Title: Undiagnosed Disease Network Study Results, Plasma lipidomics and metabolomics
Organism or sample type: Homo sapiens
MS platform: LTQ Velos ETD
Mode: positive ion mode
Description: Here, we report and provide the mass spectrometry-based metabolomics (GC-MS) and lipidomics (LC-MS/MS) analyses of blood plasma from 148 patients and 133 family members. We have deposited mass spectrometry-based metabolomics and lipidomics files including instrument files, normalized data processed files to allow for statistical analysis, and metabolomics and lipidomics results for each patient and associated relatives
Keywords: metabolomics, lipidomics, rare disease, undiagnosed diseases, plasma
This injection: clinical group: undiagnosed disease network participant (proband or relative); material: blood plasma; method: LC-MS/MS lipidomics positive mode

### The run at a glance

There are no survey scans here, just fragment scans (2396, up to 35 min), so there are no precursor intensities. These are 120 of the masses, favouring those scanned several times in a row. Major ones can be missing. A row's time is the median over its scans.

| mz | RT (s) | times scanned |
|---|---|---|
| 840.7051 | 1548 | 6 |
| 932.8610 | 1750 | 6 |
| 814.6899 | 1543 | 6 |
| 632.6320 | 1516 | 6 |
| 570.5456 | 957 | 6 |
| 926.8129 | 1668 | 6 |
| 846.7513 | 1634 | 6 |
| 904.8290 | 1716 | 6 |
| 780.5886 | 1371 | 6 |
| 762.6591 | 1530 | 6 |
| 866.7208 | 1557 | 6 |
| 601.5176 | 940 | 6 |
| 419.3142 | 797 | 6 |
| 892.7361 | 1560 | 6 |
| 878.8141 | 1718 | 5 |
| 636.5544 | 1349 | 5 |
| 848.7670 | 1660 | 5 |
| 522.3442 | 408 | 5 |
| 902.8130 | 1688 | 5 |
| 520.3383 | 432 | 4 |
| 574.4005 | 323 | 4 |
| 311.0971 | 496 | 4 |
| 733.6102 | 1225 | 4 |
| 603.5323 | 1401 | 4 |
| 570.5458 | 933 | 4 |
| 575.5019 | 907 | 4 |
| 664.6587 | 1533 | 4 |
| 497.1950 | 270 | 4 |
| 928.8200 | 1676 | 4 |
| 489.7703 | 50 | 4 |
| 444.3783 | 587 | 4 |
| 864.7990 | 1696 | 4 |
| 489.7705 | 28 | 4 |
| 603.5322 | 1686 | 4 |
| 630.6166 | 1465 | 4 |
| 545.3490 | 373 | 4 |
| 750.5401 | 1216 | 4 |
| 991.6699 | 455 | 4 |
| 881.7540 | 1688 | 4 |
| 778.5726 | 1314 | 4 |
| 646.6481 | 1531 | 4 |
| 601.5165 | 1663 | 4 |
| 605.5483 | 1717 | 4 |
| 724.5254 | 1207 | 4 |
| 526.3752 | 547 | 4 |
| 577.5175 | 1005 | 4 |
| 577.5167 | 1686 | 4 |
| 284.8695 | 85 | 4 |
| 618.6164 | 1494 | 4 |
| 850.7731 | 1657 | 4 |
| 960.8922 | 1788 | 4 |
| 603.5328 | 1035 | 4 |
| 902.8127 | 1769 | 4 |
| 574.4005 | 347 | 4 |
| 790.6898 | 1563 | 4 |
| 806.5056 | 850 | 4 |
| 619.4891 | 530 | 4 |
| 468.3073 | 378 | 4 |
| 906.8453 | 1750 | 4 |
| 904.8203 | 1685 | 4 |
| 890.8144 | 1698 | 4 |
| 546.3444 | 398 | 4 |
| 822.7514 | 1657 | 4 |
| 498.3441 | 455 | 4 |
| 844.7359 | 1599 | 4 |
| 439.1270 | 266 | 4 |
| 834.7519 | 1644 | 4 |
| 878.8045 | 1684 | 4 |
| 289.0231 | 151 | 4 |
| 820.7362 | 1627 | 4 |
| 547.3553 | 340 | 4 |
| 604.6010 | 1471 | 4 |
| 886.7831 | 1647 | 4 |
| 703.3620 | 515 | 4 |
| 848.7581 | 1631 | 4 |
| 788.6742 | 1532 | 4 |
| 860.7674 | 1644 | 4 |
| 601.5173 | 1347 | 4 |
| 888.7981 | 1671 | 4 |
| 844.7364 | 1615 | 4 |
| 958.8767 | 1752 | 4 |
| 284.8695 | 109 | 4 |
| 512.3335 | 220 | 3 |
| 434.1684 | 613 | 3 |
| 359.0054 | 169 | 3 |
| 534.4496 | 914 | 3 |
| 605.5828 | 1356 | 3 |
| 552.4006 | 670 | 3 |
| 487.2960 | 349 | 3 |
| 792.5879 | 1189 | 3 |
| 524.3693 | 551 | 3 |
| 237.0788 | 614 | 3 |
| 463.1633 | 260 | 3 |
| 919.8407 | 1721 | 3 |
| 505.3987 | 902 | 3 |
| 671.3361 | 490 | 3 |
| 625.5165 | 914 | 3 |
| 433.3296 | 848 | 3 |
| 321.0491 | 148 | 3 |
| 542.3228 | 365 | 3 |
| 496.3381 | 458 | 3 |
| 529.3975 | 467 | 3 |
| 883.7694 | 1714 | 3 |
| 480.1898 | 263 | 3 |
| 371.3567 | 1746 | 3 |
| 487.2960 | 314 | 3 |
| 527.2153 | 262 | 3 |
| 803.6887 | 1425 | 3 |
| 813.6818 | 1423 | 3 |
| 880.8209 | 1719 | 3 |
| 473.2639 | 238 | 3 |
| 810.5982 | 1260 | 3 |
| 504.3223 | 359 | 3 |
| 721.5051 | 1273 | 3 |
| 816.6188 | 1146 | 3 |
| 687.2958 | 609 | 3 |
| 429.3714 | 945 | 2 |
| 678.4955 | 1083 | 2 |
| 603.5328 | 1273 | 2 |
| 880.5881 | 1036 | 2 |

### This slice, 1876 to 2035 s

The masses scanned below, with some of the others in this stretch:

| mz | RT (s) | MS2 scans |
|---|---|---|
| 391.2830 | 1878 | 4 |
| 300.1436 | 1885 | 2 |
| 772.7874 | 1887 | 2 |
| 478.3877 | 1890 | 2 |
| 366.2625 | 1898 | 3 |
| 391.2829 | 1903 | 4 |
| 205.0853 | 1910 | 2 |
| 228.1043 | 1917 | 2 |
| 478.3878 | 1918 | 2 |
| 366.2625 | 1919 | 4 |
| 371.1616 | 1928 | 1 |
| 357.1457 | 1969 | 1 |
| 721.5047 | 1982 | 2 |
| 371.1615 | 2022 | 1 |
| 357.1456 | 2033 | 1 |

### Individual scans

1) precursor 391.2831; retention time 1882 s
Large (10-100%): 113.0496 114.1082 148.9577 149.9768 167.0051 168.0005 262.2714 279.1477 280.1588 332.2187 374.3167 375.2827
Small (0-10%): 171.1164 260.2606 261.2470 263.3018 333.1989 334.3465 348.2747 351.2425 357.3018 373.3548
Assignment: Tentative composition C24H39O4+. A better scan would help confirm this. Much of the strong signal is not assigned to this ion.

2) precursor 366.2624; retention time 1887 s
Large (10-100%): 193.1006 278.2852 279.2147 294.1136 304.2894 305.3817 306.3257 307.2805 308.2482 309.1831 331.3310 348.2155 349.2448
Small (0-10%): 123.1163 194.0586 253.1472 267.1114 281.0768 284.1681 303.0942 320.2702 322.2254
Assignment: Tentative composition C21H36NO4+. A better scan would help confirm this. Much of the strong signal is not assigned to this ion.

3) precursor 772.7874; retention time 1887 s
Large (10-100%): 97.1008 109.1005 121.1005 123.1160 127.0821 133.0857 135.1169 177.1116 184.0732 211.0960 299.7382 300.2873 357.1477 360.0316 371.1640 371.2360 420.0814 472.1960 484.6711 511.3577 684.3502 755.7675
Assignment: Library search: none. No formula scored well. By mass alone: 135.1169 C10H15+, 133.0857 C6H13O3+, 121.1005 C9H13+, 109.1005 C8H13+, 97.1008 C7H13+. Often a marker: 133.0857 (polyethylene glycol unit); isomers are possible.

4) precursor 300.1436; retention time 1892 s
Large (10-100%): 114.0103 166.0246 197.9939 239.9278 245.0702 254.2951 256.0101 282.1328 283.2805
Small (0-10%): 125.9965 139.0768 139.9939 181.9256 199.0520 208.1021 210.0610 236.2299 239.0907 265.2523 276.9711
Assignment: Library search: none. No formula scored well. Neutral losses: H2O to 282.1328.

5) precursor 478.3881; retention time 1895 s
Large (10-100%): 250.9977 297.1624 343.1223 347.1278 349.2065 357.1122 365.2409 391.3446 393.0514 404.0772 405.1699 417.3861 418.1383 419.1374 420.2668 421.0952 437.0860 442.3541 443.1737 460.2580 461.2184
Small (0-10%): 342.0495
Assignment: Tentative composition C29H52NO4+. A better scan would help confirm this. Much of the strong signal is not assigned to this ion.

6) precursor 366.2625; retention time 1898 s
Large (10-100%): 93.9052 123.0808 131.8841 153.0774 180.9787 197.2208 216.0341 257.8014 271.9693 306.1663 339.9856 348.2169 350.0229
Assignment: Tentative composition C21H36NO4+. A better scan would help confirm this.

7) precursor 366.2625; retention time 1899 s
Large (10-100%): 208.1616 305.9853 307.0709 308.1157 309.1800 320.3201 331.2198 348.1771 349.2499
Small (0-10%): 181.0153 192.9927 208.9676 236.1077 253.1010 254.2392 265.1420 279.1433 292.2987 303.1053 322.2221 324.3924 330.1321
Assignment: Tentative composition C21H36NO4+. Much of the strong signal is not assigned to this ion.

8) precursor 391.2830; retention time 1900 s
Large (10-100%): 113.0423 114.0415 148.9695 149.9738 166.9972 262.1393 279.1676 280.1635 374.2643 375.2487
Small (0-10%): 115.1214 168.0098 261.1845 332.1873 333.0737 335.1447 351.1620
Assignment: Composition C24H39O4+; not identified further. A better scan would help confirm this. Much of the strong signal is not assigned to this ion.

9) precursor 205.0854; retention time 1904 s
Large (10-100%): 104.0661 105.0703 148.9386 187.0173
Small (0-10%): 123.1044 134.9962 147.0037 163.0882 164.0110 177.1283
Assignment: Tentative composition C12H13O3+. A better scan would help confirm this. Much of the strong signal is not assigned to this ion.

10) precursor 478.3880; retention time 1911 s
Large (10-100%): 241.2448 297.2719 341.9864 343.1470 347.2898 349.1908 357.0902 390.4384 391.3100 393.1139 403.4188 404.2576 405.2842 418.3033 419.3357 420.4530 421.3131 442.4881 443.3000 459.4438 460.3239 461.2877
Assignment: Tentative composition C29H52NO4+. A better scan would help confirm this. Much of the strong signal is not assigned to this ion.

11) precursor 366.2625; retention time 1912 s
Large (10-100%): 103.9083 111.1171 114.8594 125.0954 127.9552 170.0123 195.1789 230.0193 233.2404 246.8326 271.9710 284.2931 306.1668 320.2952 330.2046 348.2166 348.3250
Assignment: Tentative composition C21H36NO4+. A better scan would help confirm this.

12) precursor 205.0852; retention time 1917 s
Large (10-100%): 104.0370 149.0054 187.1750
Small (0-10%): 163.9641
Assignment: Composition C12H13O3+; not identified further. A better scan would help confirm this. Much of the strong signal is not assigned to this ion.

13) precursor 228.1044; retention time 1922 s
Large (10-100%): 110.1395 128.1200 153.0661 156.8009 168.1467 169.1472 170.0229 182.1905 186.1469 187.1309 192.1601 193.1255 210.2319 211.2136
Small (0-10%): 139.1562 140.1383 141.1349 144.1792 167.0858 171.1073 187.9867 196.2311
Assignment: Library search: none. No formula scored well.

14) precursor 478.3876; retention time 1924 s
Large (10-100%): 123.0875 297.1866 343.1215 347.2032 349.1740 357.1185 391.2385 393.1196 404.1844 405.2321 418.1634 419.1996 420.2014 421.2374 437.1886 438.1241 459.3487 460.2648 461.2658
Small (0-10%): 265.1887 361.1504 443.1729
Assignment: Tentative composition C29H52NO4+. Much of the strong signal is not assigned to this ion.

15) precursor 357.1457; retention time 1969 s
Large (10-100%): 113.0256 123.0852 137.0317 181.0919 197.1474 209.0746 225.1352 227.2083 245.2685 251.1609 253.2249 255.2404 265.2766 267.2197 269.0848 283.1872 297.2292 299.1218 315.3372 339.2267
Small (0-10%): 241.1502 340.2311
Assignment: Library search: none. No formula scored well.

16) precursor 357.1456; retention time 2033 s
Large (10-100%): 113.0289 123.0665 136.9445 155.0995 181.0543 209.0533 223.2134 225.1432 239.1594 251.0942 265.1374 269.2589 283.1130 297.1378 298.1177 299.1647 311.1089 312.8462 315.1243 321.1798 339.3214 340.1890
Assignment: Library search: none. No formula scored well. By mass alone: 123.0665 C5H7N4+.

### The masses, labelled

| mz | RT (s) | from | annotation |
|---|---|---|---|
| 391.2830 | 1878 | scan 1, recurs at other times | tentatively C24H39O4+ (the spectrum may be mixed) (perhaps background, or a peak's tail) |
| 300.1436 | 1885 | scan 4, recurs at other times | not assigned (perhaps background, or a peak's tail) |
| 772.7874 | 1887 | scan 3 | not assigned |
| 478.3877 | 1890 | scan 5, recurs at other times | tentatively C29H52NO4+ (the spectrum may be mixed) (perhaps background, or a peak's tail) |
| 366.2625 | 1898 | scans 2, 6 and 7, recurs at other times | tentatively C21H36NO4+ (the spectrum may be mixed) (perhaps background, or a peak's tail) |
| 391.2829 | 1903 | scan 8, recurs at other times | probably C24H39O4+ (the spectrum may be mixed) (perhaps background, or a peak's tail) |
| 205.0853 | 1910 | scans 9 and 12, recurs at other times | tentatively C12H13O3+ (the spectrum may be mixed) (perhaps background, or a peak's tail) |
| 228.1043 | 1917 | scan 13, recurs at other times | not assigned (perhaps background, or a peak's tail) |
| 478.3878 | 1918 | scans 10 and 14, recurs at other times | tentatively C29H52NO4+ (the spectrum may be mixed) (perhaps background, or a peak's tail) |
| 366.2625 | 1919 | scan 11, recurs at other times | tentatively C21H36NO4+ (perhaps background, or a peak's tail) |
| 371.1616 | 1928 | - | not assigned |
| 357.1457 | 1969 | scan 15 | not assigned |
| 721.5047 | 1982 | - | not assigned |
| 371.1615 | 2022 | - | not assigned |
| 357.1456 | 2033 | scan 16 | not assigned |